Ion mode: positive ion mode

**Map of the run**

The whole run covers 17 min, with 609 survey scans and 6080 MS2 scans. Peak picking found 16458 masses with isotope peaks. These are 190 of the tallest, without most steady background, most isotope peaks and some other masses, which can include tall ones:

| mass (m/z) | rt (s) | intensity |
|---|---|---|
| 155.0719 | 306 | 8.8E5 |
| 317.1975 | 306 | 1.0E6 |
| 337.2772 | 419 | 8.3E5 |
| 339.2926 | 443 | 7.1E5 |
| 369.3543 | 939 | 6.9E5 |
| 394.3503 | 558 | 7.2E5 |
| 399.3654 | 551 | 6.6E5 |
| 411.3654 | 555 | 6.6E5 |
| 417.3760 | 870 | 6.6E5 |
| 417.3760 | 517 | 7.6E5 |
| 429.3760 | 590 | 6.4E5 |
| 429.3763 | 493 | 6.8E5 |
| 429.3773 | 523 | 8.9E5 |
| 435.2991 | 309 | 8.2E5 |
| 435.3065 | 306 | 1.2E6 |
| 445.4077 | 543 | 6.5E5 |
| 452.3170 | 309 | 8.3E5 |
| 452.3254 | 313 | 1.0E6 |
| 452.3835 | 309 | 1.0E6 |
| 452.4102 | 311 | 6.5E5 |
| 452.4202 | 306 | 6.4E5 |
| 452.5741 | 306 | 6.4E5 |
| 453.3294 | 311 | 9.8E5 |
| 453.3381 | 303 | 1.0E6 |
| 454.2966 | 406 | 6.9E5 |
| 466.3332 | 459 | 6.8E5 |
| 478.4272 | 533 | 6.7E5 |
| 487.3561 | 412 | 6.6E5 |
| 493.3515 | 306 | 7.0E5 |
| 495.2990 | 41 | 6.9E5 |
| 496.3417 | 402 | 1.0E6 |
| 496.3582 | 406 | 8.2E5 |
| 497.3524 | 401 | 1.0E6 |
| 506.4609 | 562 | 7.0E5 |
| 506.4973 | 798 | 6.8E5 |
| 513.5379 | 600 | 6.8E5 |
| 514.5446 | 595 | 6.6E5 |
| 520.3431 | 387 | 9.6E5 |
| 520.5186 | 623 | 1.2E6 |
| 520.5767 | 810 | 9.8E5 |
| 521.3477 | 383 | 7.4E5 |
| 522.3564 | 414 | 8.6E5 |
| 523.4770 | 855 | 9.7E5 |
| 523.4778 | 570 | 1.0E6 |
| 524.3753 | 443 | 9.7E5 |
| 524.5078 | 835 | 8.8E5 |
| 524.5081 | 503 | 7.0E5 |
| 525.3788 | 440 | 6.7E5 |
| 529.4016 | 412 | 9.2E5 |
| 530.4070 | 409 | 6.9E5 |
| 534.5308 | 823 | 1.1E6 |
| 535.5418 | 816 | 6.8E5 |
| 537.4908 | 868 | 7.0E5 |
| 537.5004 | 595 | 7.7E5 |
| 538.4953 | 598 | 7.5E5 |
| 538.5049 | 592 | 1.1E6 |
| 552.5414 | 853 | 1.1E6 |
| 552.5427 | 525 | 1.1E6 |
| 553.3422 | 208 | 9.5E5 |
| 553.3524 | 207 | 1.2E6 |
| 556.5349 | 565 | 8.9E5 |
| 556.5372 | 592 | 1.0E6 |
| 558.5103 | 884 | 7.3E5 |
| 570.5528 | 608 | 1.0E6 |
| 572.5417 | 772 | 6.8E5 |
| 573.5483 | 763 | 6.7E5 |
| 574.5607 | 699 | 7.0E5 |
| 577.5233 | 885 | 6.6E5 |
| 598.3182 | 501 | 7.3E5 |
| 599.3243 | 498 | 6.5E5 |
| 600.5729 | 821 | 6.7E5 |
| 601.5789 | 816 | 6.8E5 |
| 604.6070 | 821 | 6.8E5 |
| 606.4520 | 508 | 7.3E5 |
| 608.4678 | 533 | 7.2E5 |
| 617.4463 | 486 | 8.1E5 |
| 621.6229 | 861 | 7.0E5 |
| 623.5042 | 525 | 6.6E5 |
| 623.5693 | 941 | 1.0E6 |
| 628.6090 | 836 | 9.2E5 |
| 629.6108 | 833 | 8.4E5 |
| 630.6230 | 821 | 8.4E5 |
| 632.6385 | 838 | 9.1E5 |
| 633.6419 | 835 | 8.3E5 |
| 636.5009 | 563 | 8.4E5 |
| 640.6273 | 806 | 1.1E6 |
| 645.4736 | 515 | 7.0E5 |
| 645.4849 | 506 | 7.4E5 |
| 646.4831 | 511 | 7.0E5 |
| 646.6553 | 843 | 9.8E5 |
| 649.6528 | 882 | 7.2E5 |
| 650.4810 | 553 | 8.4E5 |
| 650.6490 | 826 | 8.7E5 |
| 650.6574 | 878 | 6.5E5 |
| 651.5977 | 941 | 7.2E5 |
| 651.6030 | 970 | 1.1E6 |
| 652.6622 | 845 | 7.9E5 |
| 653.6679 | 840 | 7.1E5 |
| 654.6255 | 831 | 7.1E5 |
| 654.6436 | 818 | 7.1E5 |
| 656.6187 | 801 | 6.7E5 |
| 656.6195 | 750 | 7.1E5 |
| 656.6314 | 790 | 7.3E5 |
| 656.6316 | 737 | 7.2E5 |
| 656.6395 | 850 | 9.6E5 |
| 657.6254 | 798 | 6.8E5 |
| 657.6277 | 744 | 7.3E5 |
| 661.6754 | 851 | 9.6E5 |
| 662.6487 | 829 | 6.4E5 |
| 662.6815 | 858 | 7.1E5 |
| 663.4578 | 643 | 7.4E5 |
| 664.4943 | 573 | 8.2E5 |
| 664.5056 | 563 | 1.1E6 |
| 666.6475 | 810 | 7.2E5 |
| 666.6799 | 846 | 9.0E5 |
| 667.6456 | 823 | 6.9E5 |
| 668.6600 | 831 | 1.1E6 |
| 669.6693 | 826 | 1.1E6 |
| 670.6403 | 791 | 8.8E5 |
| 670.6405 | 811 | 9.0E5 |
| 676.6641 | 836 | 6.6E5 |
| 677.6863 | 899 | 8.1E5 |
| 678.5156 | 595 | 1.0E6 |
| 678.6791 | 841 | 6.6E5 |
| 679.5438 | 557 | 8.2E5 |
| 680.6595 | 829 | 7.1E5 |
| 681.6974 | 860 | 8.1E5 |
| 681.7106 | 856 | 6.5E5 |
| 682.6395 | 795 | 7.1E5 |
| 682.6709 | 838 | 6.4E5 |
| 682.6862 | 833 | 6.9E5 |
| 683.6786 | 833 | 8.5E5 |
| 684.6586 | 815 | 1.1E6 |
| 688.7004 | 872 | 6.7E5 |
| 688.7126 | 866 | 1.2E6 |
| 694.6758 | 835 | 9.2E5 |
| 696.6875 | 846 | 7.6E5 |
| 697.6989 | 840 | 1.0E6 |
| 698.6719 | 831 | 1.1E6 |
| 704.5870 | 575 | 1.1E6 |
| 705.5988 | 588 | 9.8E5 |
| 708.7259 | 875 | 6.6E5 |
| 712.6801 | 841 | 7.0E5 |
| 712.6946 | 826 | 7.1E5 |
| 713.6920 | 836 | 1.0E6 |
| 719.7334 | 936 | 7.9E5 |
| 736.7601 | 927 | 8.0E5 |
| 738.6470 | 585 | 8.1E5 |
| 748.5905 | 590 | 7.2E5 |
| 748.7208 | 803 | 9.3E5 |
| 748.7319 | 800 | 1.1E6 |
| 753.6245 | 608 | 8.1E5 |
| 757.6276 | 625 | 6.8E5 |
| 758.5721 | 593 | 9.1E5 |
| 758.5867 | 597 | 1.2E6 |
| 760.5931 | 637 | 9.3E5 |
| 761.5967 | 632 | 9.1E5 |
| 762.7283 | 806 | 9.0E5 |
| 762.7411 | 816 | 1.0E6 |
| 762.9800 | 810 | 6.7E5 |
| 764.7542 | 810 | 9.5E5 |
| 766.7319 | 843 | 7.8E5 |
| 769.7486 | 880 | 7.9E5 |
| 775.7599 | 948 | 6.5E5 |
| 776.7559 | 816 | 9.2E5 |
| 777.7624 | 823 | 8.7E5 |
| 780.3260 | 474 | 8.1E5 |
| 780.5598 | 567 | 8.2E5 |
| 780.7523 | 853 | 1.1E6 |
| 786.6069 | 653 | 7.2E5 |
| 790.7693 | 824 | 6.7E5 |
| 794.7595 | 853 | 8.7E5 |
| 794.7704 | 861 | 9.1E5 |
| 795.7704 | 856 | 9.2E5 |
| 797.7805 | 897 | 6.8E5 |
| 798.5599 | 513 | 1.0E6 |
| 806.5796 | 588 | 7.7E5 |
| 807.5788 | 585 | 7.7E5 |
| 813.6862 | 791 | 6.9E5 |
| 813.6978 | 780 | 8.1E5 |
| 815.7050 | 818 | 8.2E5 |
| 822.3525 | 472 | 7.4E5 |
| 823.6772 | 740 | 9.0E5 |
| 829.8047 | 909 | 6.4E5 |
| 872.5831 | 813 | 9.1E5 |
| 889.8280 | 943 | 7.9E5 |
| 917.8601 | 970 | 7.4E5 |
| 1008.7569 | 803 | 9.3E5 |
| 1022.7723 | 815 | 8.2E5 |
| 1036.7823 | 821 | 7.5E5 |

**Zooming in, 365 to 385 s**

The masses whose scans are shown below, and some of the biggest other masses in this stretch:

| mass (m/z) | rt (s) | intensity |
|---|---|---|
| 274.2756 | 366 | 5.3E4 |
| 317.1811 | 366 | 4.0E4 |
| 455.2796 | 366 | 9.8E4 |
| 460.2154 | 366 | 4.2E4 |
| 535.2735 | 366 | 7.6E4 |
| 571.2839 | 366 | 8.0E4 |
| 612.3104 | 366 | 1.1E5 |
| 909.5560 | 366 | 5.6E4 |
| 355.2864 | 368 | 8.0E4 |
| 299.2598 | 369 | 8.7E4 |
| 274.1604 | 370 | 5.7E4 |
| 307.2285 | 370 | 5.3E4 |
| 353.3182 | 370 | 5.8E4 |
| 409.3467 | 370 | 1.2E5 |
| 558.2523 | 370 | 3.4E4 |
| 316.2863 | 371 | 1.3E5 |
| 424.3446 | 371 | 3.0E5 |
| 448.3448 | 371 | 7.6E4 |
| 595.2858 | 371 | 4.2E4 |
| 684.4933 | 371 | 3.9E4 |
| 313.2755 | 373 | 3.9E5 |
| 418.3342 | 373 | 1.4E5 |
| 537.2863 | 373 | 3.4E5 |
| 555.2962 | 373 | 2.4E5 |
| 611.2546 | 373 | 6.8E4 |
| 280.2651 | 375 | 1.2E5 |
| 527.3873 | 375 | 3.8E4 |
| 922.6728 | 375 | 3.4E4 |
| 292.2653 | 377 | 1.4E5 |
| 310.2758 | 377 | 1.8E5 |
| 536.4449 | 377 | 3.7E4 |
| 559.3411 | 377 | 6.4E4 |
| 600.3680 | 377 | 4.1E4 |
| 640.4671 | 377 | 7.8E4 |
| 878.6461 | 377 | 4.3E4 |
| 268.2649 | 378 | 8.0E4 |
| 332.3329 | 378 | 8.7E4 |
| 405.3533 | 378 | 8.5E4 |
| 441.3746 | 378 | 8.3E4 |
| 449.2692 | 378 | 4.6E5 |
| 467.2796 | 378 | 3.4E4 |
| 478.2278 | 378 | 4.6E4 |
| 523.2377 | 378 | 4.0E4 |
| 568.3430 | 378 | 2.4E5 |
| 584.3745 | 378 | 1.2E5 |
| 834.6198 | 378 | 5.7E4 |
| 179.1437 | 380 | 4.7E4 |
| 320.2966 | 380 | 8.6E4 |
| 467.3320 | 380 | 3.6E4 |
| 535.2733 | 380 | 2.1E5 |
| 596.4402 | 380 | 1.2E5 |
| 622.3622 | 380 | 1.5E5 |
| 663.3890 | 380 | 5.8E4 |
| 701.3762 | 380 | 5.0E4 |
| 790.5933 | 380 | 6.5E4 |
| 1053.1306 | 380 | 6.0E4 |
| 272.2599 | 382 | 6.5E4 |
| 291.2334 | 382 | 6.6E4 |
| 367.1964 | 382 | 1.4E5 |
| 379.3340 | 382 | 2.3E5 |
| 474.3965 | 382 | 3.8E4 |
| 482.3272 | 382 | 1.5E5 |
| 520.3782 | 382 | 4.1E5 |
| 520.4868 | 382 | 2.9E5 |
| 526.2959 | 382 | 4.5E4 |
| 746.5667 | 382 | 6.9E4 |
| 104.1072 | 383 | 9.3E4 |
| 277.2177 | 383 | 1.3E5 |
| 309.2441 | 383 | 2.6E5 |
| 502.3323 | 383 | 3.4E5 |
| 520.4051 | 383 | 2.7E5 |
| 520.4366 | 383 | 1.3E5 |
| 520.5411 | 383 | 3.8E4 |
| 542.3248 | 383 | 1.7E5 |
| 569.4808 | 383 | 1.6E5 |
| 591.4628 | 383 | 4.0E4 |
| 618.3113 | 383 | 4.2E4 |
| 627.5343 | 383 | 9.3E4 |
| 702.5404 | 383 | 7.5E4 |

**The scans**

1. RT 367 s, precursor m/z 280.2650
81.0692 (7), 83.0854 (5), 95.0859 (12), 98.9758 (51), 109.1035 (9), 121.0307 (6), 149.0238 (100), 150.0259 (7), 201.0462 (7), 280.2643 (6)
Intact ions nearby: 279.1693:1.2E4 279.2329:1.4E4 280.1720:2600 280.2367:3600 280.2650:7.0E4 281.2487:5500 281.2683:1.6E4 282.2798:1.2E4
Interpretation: Tentative composition C18H34NO+. This spectrum alone may not be enough to confirm it. Some main peaks are unassigned, so the spectrum may be mixed.

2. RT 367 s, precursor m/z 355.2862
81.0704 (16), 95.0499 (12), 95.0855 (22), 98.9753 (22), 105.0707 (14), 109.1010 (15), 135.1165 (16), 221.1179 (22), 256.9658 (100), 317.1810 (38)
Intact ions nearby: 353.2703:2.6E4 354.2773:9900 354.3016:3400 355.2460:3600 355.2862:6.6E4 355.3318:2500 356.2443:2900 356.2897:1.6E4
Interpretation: Tentative composition C21H39O4+. Some main peaks are unassigned, so the spectrum may be mixed.

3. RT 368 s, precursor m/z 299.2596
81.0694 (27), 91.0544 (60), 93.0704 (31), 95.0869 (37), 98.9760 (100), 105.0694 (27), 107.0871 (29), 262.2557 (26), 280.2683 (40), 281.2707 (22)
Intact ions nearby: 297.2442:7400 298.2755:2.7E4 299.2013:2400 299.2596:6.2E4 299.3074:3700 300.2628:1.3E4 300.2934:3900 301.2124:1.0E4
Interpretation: Tentative composition C18H35O3+. Some main peaks are unassigned, so the spectrum may be mixed.

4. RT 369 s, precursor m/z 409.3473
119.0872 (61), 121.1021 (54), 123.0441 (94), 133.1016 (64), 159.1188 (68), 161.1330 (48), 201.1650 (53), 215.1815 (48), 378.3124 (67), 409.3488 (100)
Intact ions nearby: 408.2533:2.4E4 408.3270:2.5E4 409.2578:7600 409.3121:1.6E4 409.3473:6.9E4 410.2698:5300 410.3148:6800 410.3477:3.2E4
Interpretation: Tentative composition C29H45O+. (p = 0.57).
Peak formulas, by exact mass:
- 121.1021 C9H13+
- 133.1016 C10H13+
- 161.1330 C12H17+
- 201.1650 C15H21+
- 215.1815 C16H23+
- 409.3488 C29H45O+ (precursor)

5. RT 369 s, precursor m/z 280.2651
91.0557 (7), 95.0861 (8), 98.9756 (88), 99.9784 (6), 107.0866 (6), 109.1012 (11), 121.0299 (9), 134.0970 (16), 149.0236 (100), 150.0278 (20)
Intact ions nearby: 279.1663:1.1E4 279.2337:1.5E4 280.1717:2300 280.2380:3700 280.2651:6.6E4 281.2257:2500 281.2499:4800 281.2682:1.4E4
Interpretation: By mass alone: 109.1012 C8H13+, 107.0866 C8H11+, 95.0861 C7H11+.

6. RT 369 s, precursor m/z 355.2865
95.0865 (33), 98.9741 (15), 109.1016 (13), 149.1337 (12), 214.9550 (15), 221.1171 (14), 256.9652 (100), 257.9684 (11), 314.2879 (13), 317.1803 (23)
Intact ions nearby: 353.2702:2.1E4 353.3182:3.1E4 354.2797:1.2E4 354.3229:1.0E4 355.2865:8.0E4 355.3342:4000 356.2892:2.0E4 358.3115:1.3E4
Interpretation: Tentative composition C21H39O4+. Some main peaks are unassigned, so the spectrum may be mixed.

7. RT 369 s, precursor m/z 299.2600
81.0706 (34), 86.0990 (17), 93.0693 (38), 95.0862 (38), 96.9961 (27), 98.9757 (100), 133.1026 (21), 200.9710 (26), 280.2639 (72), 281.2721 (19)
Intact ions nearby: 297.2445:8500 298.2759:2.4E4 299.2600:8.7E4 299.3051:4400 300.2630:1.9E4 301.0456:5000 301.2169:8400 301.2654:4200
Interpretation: Tentative composition C18H35O3+. Some main peaks are unassigned, so the spectrum may be mixed.

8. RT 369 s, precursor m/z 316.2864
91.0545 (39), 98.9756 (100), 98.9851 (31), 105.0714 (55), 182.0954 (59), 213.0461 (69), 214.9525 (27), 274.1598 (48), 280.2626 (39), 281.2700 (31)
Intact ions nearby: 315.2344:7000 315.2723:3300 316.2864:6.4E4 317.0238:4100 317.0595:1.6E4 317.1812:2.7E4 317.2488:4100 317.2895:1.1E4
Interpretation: Tentative composition C18H38NO3+. This scan alone may not settle the call. Some main peaks are unassigned, so the spectrum may be mixed.

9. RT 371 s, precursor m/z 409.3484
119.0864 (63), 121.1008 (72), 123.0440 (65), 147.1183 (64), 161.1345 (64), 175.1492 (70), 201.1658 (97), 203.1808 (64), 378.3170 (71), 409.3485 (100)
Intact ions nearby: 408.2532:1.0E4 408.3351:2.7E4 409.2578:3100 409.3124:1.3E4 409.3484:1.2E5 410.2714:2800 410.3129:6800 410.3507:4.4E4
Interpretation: Ion formula C29H45O+; adduct and structure open. (p = 1.00).
Peak formulas, by exact mass:
- 119.0864 C9H11+
- 121.1008 C9H13+
- 147.1183 C11H15+
- 175.1492 C13H19+
- 201.1658 C15H21+
- 203.1808 C15H23+
- 409.3485 C29H45O+ (precursor)

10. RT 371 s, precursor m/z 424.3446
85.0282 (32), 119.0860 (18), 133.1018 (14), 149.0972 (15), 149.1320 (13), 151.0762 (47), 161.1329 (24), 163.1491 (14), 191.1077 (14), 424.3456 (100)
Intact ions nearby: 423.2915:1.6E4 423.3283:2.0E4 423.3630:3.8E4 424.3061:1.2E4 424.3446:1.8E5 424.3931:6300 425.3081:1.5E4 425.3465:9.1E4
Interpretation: Tentative composition C25H46NO4+. (p = 0.79).
Peak formulas, by exact mass:
- 85.0282 C4H5O2+
- 119.0860 C9H11+
- 133.1018 C10H13+
- 149.0972 C10H13O+
- 149.1320 C11H17+
- 151.0762 C9H11O2+
- 161.1329 C12H17+
- 163.1491 C12H19+
- 191.1077 C12H15O2+
- 424.3456 C25H46NO4+ (precursor)

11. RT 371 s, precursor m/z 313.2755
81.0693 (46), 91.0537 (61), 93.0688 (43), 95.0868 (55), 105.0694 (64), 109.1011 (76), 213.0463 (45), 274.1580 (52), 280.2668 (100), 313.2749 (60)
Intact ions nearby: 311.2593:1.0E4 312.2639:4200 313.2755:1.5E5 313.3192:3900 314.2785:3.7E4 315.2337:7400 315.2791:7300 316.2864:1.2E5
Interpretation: Tentative composition C19H37O3+.

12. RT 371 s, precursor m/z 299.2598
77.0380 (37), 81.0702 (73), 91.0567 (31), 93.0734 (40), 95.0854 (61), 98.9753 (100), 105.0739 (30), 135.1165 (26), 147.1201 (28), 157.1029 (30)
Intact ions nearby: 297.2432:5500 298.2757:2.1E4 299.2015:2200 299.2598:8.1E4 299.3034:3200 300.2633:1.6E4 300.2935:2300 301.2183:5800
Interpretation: By mass alone: 95.0854 C7H11+, 81.0702 C6H9+.

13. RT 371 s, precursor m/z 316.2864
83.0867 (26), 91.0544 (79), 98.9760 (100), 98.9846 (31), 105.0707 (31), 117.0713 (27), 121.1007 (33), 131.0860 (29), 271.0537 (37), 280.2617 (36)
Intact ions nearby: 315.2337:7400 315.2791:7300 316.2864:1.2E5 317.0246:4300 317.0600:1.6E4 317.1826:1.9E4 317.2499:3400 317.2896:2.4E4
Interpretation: Tentative composition C18H38NO3+.

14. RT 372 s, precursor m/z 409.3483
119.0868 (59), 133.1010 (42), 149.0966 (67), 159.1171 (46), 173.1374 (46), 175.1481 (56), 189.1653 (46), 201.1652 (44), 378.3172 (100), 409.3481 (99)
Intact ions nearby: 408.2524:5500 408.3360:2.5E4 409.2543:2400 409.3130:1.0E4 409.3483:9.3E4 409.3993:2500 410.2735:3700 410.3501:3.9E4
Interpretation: Tentative composition C29H45O+. (p = 0.80).
Peak formulas, by exact mass:
- 119.0868 C9H11+
- 133.1010 C10H13+
- 149.0966 C10H13O+
- 159.1171 C12H15+
- 175.1481 C13H19+
- 189.1653 C14H21+
- 201.1652 C15H21+
- 409.3481 C29H45O+ (precursor)

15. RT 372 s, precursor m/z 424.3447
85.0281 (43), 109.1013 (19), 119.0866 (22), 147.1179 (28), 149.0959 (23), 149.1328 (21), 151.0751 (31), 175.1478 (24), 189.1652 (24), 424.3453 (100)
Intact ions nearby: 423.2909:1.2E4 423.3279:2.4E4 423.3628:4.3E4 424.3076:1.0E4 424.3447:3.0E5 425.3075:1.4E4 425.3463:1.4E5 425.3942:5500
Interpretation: Tentative composition C25H46NO4+. (p = 0.70).
Peak formulas, by exact mass:
- 85.0281 C4H5O2+
- 109.1013 C8H13+
- 119.0866 C9H11+
- 147.1179 C11H15+
- 149.0959 C10H13O+
- 149.1328 C11H17+
- 151.0751 C9H11O2+
- 175.1478 C13H19+
- 189.1652 C14H21+
- 424.3453 C25H46NO4+ (precursor)

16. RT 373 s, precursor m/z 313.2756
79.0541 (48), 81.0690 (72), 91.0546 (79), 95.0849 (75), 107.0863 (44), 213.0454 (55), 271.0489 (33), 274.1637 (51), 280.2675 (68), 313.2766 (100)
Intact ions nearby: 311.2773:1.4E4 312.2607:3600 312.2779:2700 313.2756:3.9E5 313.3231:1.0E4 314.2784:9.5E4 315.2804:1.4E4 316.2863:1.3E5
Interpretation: Tentative composition C19H37O3+.

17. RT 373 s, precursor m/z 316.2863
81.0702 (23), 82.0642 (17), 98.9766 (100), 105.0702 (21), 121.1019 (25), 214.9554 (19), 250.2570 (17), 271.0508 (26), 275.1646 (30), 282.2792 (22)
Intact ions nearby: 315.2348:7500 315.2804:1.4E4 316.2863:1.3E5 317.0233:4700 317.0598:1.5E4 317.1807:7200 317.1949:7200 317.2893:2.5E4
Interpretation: Tentative composition C18H38NO3+. This scan alone may not settle the call. Some main peaks are unassigned, so the spectrum may be mixed.

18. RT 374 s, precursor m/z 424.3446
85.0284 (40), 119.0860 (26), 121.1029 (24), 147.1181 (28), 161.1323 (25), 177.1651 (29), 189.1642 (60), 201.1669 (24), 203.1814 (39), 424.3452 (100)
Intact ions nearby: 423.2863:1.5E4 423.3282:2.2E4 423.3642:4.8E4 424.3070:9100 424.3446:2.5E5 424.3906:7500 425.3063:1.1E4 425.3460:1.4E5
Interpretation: Ion formula C25H46NO4+; adduct and structure open. (p = 0.94).
Peak formulas, by exact mass:
- 85.0284 C4H5O2+
- 119.0860 C9H11+
- 147.1181 C11H15+
- 161.1323 C12H17+
- 177.1651 C13H21+
- 189.1642 C14H21+
- 203.1814 C15H23+
- 424.3452 C25H46NO4+ (precursor)

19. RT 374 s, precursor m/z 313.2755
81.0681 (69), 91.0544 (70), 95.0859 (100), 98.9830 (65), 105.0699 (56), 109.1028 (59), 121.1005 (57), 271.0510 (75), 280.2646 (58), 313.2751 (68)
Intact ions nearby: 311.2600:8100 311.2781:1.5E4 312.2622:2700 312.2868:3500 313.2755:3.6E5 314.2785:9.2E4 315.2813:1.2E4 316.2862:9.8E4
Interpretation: Tentative composition C19H37O3+. Some main peaks are unassigned, so the spectrum may be mixed.

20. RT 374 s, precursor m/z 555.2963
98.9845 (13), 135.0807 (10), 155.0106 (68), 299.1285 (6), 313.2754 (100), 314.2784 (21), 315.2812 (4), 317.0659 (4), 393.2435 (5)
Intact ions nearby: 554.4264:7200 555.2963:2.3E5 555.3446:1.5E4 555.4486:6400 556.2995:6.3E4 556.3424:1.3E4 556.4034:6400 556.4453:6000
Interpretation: A weak lead: LPI 16:0, C25H49O12P, [M+H-H2O]+. (p = 0.52).
Peak formulas, by exact mass:
- 98.9845 H4O4P+
- 135.0807 C9H11O+
- 155.0106 C3H8O5P+
- 313.2754 C19H37O3+
- 317.0659 C9H18O10P+
- 393.2435 C19H38O6P+

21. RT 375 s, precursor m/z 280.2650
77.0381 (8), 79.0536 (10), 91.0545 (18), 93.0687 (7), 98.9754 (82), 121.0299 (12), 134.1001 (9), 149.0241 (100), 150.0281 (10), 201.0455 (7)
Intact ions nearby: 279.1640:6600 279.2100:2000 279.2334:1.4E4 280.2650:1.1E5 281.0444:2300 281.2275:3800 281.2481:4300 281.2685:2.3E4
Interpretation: By mass alone: 77.0381 C6H5+.

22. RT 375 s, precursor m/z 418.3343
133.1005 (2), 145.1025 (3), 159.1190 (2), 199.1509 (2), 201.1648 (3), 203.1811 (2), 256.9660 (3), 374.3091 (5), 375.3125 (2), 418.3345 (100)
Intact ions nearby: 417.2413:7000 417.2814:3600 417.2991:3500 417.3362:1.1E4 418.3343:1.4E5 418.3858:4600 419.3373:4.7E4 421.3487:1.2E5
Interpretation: Likely formula C26H43NO3 ([M+H]+, ion C26H44NO3+). (p = 0.79).
Peak formulas, by exact mass:
- 145.1025 C11H13+
- 201.1648 C15H21+
- 203.1811 C15H23+
- 374.3091 C24H40NO2+
- 418.3345 C26H44NO3+ (precursor)

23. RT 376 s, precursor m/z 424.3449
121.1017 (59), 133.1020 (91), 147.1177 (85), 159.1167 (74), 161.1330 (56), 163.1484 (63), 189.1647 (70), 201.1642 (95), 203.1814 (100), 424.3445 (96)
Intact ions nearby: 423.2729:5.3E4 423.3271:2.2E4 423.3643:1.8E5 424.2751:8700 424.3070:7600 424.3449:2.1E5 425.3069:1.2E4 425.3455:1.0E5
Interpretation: Ion formula C25H46NO4+; adduct and structure open. (p = 0.94).
Peak formulas, by exact mass:
- 121.1017 C9H13+
- 133.1020 C10H13+
- 147.1177 C11H15+
- 159.1167 C12H15+
- 161.1330 C12H17+
- 163.1484 C12H19+
- 189.1647 C14H21+
- 201.1642 C15H21+
- 203.1814 C15H23+
- 424.3445 C25H46NO4+ (precursor)

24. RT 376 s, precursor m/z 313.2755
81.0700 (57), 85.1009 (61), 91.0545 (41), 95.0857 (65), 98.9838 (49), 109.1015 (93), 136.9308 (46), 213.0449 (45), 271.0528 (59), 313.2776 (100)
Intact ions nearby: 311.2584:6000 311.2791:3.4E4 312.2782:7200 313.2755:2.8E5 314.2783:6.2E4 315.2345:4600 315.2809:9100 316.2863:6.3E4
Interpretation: By mass alone: 109.1015 C8H13+, 95.0857 C7H11+, 91.0545 C7H7+, 85.1009 C6H13+, 81.0700 C6H9+.

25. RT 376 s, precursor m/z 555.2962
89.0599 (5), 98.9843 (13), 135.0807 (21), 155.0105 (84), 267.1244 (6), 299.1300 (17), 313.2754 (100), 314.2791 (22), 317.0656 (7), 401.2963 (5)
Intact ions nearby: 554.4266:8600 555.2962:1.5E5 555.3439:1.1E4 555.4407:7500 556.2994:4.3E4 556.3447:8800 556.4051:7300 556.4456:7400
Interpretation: A weak lead: LPI 16:0, C25H49O12P, [M+H-H2O]+. (p = 0.51).
Peak formulas, by exact mass:
- 89.0599 C4H9O2+
- 98.9843 H4O4P+
- 135.0807 C9H11O+
- 155.0105 C3H8O5P+
- 267.1244 C14H19O5+
- 299.1300 C18H19O4+
- 313.2754 C19H37O3+
- 317.0656 C9H18O10P+

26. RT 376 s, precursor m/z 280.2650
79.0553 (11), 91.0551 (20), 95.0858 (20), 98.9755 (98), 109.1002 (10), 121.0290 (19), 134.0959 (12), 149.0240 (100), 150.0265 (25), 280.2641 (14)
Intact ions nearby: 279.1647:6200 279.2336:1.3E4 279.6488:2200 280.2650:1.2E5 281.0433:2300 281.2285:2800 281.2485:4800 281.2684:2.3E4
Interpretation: By mass alone: 95.0858 C7H11+, 79.0553 C6H7+.

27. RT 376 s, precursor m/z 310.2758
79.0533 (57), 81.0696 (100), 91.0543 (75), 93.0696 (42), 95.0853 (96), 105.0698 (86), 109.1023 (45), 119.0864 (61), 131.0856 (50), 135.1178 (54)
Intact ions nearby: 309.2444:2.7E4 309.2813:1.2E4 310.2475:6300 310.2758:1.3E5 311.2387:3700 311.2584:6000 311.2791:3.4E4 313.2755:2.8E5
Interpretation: Ion formula C19H36NO2+; adduct and structure open. (p = 1.00).
Peak formulas, by exact mass:
- 81.0696 C6H9+
- 91.0543 C7H7+
- 93.0696 C7H9+
- 95.0853 C7H11+
- 105.0698 C8H9+
- 109.1023 C8H13+
- 119.0864 C9H11+
- 131.0856 C10H11+
- 135.1178 C10H15+

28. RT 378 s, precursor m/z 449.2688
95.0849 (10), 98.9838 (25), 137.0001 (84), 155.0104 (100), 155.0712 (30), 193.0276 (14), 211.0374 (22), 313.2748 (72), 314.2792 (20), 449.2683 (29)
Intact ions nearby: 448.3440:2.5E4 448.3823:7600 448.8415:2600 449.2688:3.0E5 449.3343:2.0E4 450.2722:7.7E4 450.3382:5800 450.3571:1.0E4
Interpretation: By mass alone: 155.0712 C8H11O3+.

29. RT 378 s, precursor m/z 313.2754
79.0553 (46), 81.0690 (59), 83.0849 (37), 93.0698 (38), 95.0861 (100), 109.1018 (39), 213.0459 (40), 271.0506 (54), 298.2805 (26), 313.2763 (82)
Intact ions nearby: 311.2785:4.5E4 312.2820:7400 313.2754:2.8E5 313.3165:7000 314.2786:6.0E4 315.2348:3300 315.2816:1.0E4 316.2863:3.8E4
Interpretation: Tentative composition C19H37O3+.

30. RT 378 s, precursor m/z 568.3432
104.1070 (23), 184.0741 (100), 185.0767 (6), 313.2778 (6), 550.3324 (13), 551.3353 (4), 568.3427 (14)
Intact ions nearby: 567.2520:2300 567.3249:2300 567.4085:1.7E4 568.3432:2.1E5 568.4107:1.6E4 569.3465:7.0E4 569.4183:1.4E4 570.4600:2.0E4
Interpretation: [M+H]+ of LPC 22:6, C30H50NO7P (rule-based lipid annotation).
Peak formulas, by exact mass:
- 104.1070 C5H14NO+
- 184.0741 C5H15NO4P+
- 550.3324 C30H49NO6P+
- 568.3427 C30H51NO7P+ (precursor)

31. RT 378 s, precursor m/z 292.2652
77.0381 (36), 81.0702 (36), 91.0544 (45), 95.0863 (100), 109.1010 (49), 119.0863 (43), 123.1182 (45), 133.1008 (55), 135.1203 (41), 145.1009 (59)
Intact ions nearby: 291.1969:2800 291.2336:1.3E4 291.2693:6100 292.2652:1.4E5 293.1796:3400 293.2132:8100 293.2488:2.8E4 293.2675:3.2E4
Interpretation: Ion formula C19H34NO+; adduct and structure open. Another ion of the same compound would help confirm this. (p = 0.96).
Peak formulas, by exact mass:
- 77.0381 C6H5+
- 81.0702 C6H9+
- 91.0544 C7H7+
- 95.0863 C7H11+
- 109.1010 C8H13+
- 119.0863 C9H11+
- 123.1182 C9H15+
- 133.1008 C10H13+
- 145.1009 C11H13+

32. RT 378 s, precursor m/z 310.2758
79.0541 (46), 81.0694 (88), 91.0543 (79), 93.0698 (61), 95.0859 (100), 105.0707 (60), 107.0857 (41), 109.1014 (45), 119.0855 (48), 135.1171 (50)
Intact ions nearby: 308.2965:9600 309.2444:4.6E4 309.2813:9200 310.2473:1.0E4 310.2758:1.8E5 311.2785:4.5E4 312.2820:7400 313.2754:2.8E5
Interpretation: Ion formula C19H36NO2+; adduct and structure open. (p = 1.00).
Peak formulas, by exact mass:
- 79.0541 C6H7+
- 81.0694 C6H9+
- 91.0543 C7H7+
- 93.0698 C7H9+
- 95.0859 C7H11+
- 105.0707 C8H9+
- 107.0857 C8H11+
- 109.1014 C8H13+
- 119.0855 C9H11+
- 135.1171 C10H15+

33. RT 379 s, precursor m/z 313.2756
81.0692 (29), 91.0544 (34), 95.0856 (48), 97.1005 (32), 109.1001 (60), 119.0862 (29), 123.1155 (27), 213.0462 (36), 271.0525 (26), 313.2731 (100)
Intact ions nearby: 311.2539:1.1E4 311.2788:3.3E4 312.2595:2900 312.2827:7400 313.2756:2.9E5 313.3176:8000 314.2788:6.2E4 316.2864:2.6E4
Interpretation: Tentative composition C19H37O3+.

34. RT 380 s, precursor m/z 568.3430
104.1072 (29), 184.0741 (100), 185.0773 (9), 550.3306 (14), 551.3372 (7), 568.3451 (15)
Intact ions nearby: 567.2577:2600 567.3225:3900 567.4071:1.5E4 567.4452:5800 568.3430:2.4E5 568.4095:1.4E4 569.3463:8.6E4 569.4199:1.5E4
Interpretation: LPC 22:6, C30H50NO7P, [M+H]+; lysophosphatidylcholine by its class-specific fragments.
Peak formulas, by exact mass:
- 104.1072 C5H14NO+
- 184.0741 C5H15NO4P+
- 550.3306 C30H49NO6P+
- 568.3451 C30H51NO7P+ (precursor)

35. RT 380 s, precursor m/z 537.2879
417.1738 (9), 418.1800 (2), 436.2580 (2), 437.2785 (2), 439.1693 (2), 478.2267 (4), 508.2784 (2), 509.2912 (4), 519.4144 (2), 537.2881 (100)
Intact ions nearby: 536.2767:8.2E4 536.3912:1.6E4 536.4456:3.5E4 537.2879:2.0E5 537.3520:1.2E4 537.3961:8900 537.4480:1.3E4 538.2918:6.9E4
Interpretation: Losses from the precursor: CO to 509.2912.

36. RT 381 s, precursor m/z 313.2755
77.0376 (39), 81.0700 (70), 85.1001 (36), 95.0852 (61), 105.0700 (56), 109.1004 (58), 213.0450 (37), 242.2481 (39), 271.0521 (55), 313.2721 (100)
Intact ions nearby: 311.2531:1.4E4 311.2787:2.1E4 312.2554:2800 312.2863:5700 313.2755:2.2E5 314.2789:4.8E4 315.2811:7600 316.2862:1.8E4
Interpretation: By mass alone: 105.0700 C8H9+, 95.0852 C7H11+, 81.0700 C6H9+.

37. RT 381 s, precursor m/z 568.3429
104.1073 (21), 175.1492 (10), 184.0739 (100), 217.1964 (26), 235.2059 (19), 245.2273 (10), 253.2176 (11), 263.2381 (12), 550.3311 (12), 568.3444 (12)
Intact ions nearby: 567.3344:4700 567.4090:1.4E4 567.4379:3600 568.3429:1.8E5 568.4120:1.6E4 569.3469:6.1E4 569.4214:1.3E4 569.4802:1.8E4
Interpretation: lysophosphatidylcholine; LPC 22:6; C30H50NO7P; [M+H]+.
Peak formulas, by exact mass:
- 104.1073 C5H14NO+
- 175.1492 C13H19+
- 184.0739 C5H15NO4P+
- 217.1964 C16H25+
- 235.2059 C16H27O+
- 245.2273 C18H29+
- 253.2176 C16H29O2+
- 263.2381 C18H31O+
- 550.3311 C30H49NO6P+
- 568.3444 C30H51NO7P+ (precursor)

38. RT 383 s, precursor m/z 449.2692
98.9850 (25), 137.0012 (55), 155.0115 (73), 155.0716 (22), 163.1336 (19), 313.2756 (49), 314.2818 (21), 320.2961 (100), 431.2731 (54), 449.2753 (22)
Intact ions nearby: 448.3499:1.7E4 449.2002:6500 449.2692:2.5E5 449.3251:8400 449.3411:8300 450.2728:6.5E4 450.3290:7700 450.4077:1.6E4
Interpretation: By mass alone: 163.1336 C8H19O3+, 155.0716 C8H11O3+.

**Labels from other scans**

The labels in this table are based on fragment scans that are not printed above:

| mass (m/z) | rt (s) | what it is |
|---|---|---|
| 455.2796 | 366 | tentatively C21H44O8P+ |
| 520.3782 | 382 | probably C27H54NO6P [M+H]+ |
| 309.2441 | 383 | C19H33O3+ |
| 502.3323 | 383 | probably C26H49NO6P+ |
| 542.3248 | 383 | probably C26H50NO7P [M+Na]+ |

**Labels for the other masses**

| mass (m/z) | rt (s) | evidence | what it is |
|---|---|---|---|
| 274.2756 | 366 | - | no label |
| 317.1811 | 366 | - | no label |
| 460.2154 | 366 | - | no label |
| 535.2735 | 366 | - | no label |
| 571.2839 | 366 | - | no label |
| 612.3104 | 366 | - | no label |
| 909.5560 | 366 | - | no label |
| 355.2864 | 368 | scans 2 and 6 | tentatively C21H39O4+ (the spectrum may be mixed) |
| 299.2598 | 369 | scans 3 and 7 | tentatively C18H35O3+ (the spectrum may be mixed) |
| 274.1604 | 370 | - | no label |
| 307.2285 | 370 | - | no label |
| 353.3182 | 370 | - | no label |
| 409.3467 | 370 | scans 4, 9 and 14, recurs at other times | tentatively C29H45O+ (perhaps background, or a peak's tail) |
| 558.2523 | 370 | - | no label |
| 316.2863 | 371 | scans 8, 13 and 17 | tentatively C18H38NO3+ (the spectrum may be mixed) |
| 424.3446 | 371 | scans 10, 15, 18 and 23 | tentatively C25H46NO4+ |
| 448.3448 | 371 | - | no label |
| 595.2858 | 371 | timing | probably [M+Na]+ of the molecule that gives 555.2962 (tentatively LPI 16:0) |
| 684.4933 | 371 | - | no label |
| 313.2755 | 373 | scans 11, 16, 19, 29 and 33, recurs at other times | tentatively C19H37O3+ (perhaps background, or a peak's tail) |
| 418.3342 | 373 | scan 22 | probably C26H43NO3 [M+H]+ |
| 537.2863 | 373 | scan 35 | no label |
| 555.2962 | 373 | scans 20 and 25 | tentatively LPI 16:0, C25H49O12P [M+H-H2O]+ |
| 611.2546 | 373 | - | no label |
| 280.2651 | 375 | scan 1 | tentatively C18H34NO+ (the spectrum may be mixed) |
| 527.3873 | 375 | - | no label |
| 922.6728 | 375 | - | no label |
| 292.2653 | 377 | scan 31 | probably C19H34NO+ |
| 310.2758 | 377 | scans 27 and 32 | C19H36NO2+ |
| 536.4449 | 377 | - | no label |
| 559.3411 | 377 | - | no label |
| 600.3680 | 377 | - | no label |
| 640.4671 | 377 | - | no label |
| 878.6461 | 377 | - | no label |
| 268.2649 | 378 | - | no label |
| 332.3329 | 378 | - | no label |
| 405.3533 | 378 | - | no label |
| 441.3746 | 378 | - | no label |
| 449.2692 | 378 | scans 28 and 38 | no label |
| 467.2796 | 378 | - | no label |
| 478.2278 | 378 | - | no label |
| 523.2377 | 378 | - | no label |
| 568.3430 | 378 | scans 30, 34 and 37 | LPC 22:6, C30H50NO7P [M+H]+ |
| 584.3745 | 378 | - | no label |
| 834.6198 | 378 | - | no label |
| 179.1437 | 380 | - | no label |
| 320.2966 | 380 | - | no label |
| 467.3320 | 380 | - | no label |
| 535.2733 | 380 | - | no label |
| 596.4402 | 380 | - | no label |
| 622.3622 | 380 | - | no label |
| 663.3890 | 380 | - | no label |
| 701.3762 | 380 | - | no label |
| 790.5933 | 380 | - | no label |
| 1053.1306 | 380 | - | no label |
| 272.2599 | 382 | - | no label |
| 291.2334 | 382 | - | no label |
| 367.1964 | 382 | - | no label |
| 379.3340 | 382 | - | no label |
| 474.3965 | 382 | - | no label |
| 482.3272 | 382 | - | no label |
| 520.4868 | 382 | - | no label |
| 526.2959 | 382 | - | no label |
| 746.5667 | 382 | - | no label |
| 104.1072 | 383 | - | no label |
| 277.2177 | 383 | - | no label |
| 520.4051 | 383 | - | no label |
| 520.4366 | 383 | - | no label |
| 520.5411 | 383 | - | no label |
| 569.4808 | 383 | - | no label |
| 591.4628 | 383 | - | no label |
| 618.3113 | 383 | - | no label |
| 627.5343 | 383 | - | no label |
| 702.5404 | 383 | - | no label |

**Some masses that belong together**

- At 373 s, 2 masses probably come from one molecule, tentatively LPI 16:0 (C25H49O12P): 555.2962 [M+H-H2O]+ and 595.2858 [M+Na]+.